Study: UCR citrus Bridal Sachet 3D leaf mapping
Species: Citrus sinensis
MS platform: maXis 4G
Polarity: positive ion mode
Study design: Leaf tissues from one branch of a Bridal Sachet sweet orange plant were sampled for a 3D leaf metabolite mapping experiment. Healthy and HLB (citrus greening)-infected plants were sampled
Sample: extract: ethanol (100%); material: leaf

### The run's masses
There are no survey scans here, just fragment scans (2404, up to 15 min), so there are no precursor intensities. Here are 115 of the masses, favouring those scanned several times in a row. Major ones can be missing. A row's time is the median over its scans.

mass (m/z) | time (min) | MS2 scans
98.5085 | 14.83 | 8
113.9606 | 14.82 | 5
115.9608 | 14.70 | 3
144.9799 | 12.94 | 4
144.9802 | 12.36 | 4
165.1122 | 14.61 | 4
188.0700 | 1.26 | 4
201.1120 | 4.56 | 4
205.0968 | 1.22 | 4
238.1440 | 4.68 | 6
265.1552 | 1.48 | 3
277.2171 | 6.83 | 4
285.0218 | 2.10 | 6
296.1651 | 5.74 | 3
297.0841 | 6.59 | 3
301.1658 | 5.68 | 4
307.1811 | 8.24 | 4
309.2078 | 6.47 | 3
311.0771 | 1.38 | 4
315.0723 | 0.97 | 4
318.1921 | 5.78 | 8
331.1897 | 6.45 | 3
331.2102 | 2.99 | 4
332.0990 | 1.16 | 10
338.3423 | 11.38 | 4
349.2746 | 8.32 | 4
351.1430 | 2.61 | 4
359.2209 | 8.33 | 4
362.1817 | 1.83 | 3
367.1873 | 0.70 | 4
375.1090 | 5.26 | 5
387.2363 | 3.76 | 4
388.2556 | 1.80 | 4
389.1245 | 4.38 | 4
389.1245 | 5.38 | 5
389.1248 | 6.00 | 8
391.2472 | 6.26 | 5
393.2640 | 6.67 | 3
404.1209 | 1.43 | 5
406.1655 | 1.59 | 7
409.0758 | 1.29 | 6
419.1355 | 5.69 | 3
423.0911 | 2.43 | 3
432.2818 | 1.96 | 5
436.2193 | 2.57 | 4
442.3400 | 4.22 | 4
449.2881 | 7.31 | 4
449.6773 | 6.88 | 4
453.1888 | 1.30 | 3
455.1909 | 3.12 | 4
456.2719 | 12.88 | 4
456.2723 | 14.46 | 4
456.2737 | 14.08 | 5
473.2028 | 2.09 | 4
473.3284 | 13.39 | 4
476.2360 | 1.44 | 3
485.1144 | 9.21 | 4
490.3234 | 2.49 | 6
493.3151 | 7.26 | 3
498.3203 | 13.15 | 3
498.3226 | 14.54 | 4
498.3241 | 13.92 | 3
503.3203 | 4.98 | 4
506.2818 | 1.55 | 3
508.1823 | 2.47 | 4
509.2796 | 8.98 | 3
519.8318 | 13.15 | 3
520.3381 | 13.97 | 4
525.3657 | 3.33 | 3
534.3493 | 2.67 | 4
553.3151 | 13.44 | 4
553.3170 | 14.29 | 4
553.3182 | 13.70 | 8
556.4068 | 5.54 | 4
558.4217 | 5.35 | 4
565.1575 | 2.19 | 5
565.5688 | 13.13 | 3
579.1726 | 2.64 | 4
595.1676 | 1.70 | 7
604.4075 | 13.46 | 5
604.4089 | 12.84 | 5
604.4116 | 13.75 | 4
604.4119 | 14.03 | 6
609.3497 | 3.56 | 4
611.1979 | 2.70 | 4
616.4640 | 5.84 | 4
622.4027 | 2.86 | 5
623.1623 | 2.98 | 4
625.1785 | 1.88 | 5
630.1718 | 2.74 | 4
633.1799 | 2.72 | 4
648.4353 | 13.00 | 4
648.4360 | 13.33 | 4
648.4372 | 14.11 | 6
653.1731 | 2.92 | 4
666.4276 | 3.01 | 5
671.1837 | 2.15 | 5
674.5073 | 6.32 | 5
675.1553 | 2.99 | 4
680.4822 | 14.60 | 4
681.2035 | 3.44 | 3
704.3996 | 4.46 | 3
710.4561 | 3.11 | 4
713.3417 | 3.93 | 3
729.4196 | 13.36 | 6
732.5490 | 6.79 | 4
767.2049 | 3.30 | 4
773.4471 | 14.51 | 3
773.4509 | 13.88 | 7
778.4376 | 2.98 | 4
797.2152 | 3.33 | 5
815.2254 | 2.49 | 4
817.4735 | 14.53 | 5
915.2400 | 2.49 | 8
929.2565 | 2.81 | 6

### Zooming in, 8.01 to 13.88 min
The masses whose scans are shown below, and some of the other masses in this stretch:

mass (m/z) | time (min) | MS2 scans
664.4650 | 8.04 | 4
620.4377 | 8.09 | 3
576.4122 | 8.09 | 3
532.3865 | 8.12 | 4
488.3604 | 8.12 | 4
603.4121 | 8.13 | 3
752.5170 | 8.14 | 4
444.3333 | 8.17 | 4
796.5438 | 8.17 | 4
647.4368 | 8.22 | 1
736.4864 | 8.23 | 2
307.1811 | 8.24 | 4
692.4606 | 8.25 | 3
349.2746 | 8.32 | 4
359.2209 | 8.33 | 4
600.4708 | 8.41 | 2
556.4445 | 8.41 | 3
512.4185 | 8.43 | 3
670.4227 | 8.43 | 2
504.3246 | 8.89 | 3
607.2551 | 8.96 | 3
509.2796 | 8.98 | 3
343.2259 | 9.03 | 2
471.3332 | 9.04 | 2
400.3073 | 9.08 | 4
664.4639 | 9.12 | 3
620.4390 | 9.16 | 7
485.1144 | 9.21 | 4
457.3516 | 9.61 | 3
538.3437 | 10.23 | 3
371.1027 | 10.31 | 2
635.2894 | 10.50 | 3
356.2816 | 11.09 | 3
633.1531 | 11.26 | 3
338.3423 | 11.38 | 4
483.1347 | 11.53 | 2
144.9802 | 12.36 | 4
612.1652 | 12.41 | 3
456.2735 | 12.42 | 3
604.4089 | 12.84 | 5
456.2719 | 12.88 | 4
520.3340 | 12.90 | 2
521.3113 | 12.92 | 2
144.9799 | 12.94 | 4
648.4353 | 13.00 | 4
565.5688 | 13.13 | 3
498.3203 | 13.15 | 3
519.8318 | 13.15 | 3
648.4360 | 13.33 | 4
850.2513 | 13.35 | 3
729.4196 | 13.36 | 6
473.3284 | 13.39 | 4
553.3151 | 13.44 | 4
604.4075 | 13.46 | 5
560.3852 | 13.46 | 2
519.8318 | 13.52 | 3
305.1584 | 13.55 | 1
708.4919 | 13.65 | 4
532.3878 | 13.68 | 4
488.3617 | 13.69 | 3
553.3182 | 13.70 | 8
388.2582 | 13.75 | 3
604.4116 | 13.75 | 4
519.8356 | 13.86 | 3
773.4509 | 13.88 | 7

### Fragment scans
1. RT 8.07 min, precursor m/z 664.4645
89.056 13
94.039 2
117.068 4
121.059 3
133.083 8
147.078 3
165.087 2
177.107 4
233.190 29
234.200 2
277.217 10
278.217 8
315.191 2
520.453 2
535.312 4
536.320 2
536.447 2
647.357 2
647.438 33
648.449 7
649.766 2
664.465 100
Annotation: Tentative composition C34H66NO11+. Another ion of the same compound would help confirm this. Estimated probability 0.79.
Peaks:
  147.078 = C10H11O+
  233.190 = C16H25O+
  277.217 = C18H29O2+
  520.453 = C29H62NO6+
  535.312 = C26H47O11+
  536.447 = C29H62NO7+
  647.438 = C34H63O11+ loss of NH3
  664.465 = precursor

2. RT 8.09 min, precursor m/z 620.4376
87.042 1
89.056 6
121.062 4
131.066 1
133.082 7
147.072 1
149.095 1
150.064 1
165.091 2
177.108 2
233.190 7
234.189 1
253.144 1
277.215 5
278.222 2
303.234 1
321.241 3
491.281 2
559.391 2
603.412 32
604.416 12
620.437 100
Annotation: [M+NH4]+ of C32H58O10; best candidate, uncertain: Igepal CA, CC(C)(C)CC(C)(C)c1ccc(OCCOCCOCCOCCOCCOCCOCCOCCOCCO)cc1. Estimated probability 0.57. Likely class: Benzene and substituted derivatives.
Peaks:
  149.095 = C10H13O+
  165.091 = C10H13O2+
  233.190 = C16H25O+
  277.215 = C18H29O2+
  321.241 = C20H33O3+
  491.281 = C24H43O10+
  603.412 = C32H59O10+ loss of NH3
  620.437 = precursor
Ranked candidates for C32H58O10 [M+NH4]+:
  Igepal CA, CC(C)(C)CC(C)(C)c1ccc(OCCOCCOCCOCCOCCOCCOCCOCCOCCO)cc1 0.57
  CCCCCCCCc1ccc(OCCOCCOCCOCCOCCOCCOCCOCCOCCO)cc1 0.13
  none of these 0.30

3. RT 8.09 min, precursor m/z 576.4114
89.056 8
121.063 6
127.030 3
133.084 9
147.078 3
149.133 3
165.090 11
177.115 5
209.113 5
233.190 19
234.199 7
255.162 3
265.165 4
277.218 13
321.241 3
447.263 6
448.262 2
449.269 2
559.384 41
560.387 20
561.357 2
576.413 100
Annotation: Likely Anapoe-X-114, CC(C)(C)CC(C)(C)c1ccc(OCCOCCOCCOCCOCCOCCOCCOCCO)cc1 (C30H54O9, [M+NH4]+). Estimated probability 0.73. Likely class: Benzene and substituted derivatives.
Peaks:
  121.063 = C8H9O+
  133.084 = C6H13O3+
  149.133 = C11H17+
  165.090 = C10H13O2+
  233.190 = C16H25O+
  265.165 = C12H25O6+
  277.218 = C18H29O2+
  449.269 = C22H41O9+
  559.384 = C30H55O9+ loss of NH3
  576.413 = precursor
Ranked candidates for C30H54O9 [M+NH4]+:
  Anapoe-X-114, CC(C)(C)CC(C)(C)c1ccc(OCCOCCOCCOCCOCCOCCOCCOCCO)cc1 0.73
  CCCCCCCCc1ccc(OCCOCCOCCOCCOCCOCCOCCOCCO)cc1 0.04
  none of these 0.23

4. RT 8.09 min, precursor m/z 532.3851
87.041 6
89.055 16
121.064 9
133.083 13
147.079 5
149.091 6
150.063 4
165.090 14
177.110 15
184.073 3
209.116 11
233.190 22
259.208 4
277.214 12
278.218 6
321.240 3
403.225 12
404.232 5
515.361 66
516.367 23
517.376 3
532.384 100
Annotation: Likely CC(C)(C)CC(C)(C)c1ccc(OCCOCCOCCOCCOCCOCCOCCO)cc1 (C28H50O8, [M+NH4]+). Estimated probability 0.74. Likely class: Benzene and substituted derivatives.
Peaks:
  121.064 = C8H9O+
  147.079 = C10H11O+
  165.090 = C10H13O2+
  209.116 = C12H17O3+
  233.190 = C16H25O+
  277.214 = C18H29O2+
  515.361 = C28H51O8+ loss of NH3
  532.384 = precursor
Ranked candidates for C28H50O8 [M+NH4]+:
  CC(C)(C)CC(C)(C)c1ccc(OCCOCCOCCOCCOCCOCCOCCO)cc1 0.74
  CCCCCC(C)(C)c1ccc(OCCOCCOCCOCCOCCOCCOCCO)cc1 0.04
  none of these 0.22

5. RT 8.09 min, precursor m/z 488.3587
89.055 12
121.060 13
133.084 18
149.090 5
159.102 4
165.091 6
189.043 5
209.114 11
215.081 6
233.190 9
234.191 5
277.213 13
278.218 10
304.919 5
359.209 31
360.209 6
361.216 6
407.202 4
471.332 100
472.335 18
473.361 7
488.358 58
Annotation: C26H50NO7+; most likely C26H46O7 as [M+NH4]+. No structure assigned. Estimated probability 0.92. Likely class: Benzene and substituted derivatives. This scan alone may not settle the call.
Peaks:
  159.102 = C8H15O3+
  165.091 = C10H13O2+
  233.190 = C16H25O+
  471.332 = C26H47O7+ loss of NH3
  488.358 = precursor
Ranked candidates for C26H46O7 [M+NH4]+:
  CC(C)(C)CC(C)(C)c1ccc(OCCOCCOCCOCCOCCOCCO)cc1 0.47
  none of these 0.53

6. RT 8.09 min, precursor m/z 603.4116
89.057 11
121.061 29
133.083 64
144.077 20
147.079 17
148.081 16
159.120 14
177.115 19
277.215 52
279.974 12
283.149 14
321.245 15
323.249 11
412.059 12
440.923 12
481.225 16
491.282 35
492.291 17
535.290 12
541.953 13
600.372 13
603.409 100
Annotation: Tentative composition C32H59O10+. This scan alone may not settle the call. Much of the strong signal is not assigned to this ion.

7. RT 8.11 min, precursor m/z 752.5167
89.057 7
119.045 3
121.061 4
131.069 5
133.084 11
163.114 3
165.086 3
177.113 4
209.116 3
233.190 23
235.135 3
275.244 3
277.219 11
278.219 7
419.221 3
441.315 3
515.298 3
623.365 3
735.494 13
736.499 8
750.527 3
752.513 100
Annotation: Composition C38H74NO13+; not identified further. This scan alone may not settle the call.

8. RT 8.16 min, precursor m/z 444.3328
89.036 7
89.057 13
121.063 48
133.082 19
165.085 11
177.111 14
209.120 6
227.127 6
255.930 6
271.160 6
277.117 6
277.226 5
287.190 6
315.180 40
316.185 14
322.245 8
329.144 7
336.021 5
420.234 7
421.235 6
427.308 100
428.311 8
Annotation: Likely CC(C)(C)CC(C)(C)c1ccc(OCCOCCOCCOCCOCCO)cc1 (C24H42O6, [M+NH4]+). Estimated probability 0.72. Likely class: Benzene and substituted derivatives. This scan alone may not settle the call.
Peaks:
  227.127 = C12H19O4+
  315.180 = C16H27O6+
  427.308 = C24H43O6+ loss of NH3
Ranked candidates for C24H42O6 [M+NH4]+:
  CC(C)(C)CC(C)(C)c1ccc(OCCOCCOCCOCCOCCO)cc1 0.72
  none of these 0.28

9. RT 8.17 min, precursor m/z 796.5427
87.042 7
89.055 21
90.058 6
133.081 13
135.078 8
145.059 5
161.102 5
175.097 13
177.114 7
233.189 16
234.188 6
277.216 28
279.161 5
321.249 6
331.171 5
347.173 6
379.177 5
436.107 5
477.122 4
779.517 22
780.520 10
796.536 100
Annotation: Tentative composition C40H78NO14+. This scan alone may not settle the call. Estimated probability 0.80.
Peaks:
  87.042 = C4H7O2+
  175.097 = C8H15O4+
  233.189 = C16H25O+
  277.216 = C18H29O2+
  779.517 = C40H75O14+ loss of NH3
  796.536 = precursor
Ranked candidates for C40H74O14 [M+NH4]+:
  Triton X-100.13, CC(C)(C)CC(C)(C)c1ccc(OCCOCCOCCOCCOCCOCCOCCOCCOCCOCCOCCOCCOCCO)cc1 0.13
  CCCCCCCCc1ccc(OCCOCCOCCOCCOCCOCCOCCOCCOCCOCCOCCOCCOCCO)cc1 0.07
  none of these 0.80

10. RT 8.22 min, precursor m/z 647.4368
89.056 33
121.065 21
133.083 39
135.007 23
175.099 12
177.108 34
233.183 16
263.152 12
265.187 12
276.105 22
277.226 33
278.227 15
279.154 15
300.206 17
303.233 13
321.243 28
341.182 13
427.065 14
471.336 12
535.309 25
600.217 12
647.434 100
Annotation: Tentative composition C34H63O11+. This scan alone may not settle the call. Much of the strong signal is not assigned to this ion.

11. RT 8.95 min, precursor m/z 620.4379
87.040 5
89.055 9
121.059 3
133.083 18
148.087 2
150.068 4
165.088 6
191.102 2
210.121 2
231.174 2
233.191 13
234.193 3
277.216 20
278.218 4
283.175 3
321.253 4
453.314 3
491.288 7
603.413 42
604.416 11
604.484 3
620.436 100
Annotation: [M+NH4]+ of C32H58O10; best candidate, uncertain: Igepal CA, CC(C)(C)CC(C)(C)c1ccc(OCCOCCOCCOCCOCCOCCOCCOCCOCCO)cc1. Estimated probability 0.55.
Peaks:
  231.174 = C16H23O+
  233.191 = C16H25O+
  277.216 = C18H29O2+
  283.175 = C12H27O7+
  321.253 = C24H33+
  491.288 = C24H43O10+
  603.413 = C32H59O10+ loss of NH3
  620.436 = precursor
Ranked candidates for C32H58O10 [M+NH4]+:
  Igepal CA, CC(C)(C)CC(C)(C)c1ccc(OCCOCCOCCOCCOCCOCCOCCOCCOCCO)cc1 0.55
  CCCCCCCCc1ccc(OCCOCCOCCOCCOCCOCCOCCOCCOCCO)cc1 0.13
  none of these 0.32

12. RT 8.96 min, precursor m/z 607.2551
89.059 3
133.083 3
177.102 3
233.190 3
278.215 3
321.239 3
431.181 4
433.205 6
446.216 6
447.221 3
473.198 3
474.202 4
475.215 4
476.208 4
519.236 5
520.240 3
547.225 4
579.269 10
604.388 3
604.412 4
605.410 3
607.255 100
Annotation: Tentative composition C35H35N4O6+. This scan alone may not settle the call.

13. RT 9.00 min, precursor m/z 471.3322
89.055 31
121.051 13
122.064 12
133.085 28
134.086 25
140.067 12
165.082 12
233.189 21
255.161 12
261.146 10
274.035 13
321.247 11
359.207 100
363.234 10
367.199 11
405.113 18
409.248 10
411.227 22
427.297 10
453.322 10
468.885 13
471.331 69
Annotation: Tentative composition C26H47O7+. This scan alone may not settle the call.

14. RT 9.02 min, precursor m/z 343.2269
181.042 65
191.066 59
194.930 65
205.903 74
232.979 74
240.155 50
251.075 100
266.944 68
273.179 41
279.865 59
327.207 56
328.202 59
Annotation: Tentative composition C20H32NaO3+. Another ion of the same compound would help confirm this.

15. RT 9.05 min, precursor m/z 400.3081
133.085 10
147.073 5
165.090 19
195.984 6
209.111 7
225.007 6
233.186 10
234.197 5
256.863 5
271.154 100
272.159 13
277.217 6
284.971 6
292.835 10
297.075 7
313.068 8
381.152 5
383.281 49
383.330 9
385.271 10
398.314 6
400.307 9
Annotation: Tentative composition C22H42NO5+. Estimated probability 0.59.
Peaks:
  165.090 = C10H13O2+
  271.154 = C14H23O5+
  383.281 = C22H39O5+ loss of NH3
  400.307 = precursor
Ranked candidates for C22H38O5 [M+NH4]+:
  Unoprostone, CCCCCCCC(=O)CCC1C(O)CC(O)C1CC=CCCCC(=O)O 0.26
  none of these 0.74

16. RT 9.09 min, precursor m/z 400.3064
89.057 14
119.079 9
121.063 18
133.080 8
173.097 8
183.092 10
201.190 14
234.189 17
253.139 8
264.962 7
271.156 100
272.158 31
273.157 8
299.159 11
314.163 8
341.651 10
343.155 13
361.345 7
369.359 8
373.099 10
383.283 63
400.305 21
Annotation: Composition C22H42NO5+; not identified further. This scan alone may not settle the call.

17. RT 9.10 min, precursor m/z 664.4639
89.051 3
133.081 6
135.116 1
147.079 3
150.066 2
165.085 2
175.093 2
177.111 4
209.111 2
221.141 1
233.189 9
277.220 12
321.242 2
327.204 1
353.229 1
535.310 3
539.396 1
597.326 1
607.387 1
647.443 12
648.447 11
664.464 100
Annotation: Composition C34H66NO11+; not identified further.

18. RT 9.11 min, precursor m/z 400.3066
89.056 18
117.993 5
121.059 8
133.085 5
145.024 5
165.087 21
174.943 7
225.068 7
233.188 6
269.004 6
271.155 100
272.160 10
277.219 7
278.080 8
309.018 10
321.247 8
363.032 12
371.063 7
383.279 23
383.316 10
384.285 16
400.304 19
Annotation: Tentative composition C22H42NO5+. Estimated probability 0.76.
Peaks:
  271.155 = C14H23O5+
  383.279 = C22H39O5+ loss of NH3
  400.304 = precursor

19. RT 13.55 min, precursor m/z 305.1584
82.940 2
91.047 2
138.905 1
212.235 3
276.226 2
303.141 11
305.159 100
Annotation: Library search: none. Candidate ion formulas, none certain: C14H25O7+, score 0.08.

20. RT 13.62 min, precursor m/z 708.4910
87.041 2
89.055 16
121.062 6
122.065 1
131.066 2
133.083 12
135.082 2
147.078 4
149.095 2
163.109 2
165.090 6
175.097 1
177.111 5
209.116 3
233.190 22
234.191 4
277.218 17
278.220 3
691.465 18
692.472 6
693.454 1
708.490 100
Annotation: Tentative composition C36H70NO12+. This scan alone may not settle the call.

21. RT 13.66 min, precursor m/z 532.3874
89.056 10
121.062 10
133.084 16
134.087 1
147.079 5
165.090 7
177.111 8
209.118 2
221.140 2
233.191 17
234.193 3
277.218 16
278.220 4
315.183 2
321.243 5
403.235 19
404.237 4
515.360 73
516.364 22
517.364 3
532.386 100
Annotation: Likely CC(C)(C)CC(C)(C)c1ccc(OCCOCCOCCOCCOCCOCCOCCO)cc1 (C28H50O8, [M+NH4]+). Estimated probability 0.76. Likely class: Benzene and substituted derivatives.
Peaks:
  147.079 = C10H11O+
  165.090 = C10H13O2+
  233.191 = C16H25O+
  277.218 = C18H29O2+
  515.360 = C28H51O8+ loss of NH3
  532.386 = precursor
Ranked candidates for C28H50O8 [M+NH4]+:
  CC(C)(C)CC(C)(C)c1ccc(OCCOCCOCCOCCOCCOCCOCCO)cc1 0.76
  CCCCCC(C)(C)c1ccc(OCCOCCOCCOCCOCCOCCOCCO)cc1 0.04
  none of these 0.20

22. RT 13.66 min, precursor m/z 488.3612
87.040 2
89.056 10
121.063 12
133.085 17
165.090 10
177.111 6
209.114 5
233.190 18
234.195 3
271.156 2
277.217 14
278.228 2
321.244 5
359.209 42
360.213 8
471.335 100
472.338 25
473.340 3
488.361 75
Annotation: Composition C26H50NO7+; not identified further. This scan alone may not settle the call.

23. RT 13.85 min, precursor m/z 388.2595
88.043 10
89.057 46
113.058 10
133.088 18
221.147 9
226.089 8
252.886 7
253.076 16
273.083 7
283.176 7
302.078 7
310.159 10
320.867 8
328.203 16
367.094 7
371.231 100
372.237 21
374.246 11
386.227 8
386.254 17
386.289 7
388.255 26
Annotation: Likely CCOC(=O)N1CCCC(N2CCC(C(=O)NC3(C)CCC3)CC2)CC1 (C20H35N3O3, [M+Na]+). This scan alone may not settle the call. Estimated probability 0.78.
Peaks:
  283.176 = C16H24N2NaO+
  371.231 = C20H32N2NaO3+ loss of NH3
  388.255 = precursor
Ranked candidates for C20H35N3O3 [M+Na]+:
  CCOC(=O)N1CCCC(N2CCC(C(=O)NC3(C)CCC3)CC2)CC1 0.78
  none of these 0.22

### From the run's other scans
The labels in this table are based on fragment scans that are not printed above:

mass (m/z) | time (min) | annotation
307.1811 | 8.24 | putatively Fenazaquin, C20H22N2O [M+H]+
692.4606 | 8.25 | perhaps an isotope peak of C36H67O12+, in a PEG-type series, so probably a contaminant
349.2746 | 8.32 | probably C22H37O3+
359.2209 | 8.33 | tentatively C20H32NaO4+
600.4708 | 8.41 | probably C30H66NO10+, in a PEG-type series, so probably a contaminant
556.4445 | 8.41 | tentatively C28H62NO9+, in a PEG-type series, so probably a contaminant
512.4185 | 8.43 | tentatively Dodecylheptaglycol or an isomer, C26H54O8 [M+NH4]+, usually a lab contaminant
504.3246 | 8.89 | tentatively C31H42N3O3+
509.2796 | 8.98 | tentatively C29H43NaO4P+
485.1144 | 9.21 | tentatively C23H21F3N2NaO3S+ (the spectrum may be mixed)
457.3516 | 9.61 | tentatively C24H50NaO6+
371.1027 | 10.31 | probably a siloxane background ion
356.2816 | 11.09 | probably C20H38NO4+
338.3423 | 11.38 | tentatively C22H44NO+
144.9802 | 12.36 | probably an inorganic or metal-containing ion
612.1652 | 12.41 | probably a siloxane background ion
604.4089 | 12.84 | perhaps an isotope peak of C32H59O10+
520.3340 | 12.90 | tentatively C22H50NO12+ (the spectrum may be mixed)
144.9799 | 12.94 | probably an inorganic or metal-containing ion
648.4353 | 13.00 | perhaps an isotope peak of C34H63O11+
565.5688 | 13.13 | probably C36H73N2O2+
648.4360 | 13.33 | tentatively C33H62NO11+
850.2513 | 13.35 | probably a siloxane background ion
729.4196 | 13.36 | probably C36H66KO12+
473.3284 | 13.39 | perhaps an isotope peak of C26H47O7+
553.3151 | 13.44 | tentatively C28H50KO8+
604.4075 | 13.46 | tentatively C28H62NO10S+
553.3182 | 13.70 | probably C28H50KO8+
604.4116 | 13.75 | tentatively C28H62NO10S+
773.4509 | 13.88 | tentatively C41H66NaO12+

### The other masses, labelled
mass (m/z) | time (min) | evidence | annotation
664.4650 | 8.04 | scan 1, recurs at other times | tentatively C34H66NO11+ (perhaps background, or a peak's tail)
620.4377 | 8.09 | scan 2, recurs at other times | tentatively Igepal CA, C32H58O10 [M+NH4]+, usually a lab contaminant (perhaps background, or a peak's tail)
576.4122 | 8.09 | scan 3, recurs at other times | likely Anapoe-X-114, C30H54O9 [M+NH4]+, usually a lab contaminant (perhaps background, or a peak's tail)
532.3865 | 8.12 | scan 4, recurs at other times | likely CC(C)(C)CC(C)(C)c1ccc(OCCOCCOCCOCCOCCOCCOCCO)cc1, C28H50O8 [M+NH4]+, usually a lab contaminant (perhaps background, or a peak's tail)
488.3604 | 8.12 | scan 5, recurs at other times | probably C26H46O7 [M+NH4]+ (perhaps background, or a peak's tail)
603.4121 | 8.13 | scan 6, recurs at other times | tentatively C32H59O10+ (the spectrum may be mixed) (perhaps background, or a peak's tail)
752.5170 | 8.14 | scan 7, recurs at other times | probably C38H74NO13+ (perhaps background, or a peak's tail)
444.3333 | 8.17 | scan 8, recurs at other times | likely CC(C)(C)CC(C)(C)c1ccc(OCCOCCOCCOCCOCCO)cc1, C24H42O6 [M+NH4]+, usually a lab contaminant (perhaps background, or a peak's tail)
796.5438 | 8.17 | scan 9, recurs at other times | tentatively C40H78NO14+ (perhaps background, or a peak's tail)
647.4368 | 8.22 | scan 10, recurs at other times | tentatively C34H63O11+ (the spectrum may be mixed) (perhaps background, or a peak's tail)
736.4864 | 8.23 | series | probably an ethoxylated polymer, one of a series 44.026 Da apart in neutral mass
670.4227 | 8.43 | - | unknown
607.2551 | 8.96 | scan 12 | tentatively C35H35N4O6+
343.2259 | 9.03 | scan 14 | tentatively C20H32NaO3+
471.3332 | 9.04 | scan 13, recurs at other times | tentatively C26H47O7+ (perhaps background, or a peak's tail)
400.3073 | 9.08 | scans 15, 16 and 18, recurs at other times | tentatively C22H42NO5+ (perhaps background, or a peak's tail)
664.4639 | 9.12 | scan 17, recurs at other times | probably C34H66NO11+ (perhaps background, or a peak's tail)
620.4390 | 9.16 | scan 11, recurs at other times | tentatively Igepal CA, C32H58O10 [M+NH4]+, usually a lab contaminant (perhaps background, or a peak's tail)
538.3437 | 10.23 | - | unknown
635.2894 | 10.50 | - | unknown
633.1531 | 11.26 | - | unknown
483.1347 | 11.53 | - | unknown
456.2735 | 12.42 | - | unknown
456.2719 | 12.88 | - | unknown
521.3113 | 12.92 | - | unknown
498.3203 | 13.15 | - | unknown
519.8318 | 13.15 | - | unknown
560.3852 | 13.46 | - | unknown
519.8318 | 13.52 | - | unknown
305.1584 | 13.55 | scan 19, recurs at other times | unknown (perhaps background, or a peak's tail)
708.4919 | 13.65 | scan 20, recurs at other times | tentatively C36H70NO12+ (perhaps background, or a peak's tail)
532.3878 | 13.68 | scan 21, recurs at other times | likely CC(C)(C)CC(C)(C)c1ccc(OCCOCCOCCOCCOCCOCCOCCO)cc1, C28H50O8 [M+NH4]+, usually a lab contaminant (perhaps background, or a peak's tail)
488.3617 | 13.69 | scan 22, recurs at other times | probably C26H50NO7+ (perhaps background, or a peak's tail)
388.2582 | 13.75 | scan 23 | likely CCOC(=O)N1CCCC(N2CCC(C(=O)NC3(C)CCC3)CC2)CC1, C20H35N3O3 [M+Na]+
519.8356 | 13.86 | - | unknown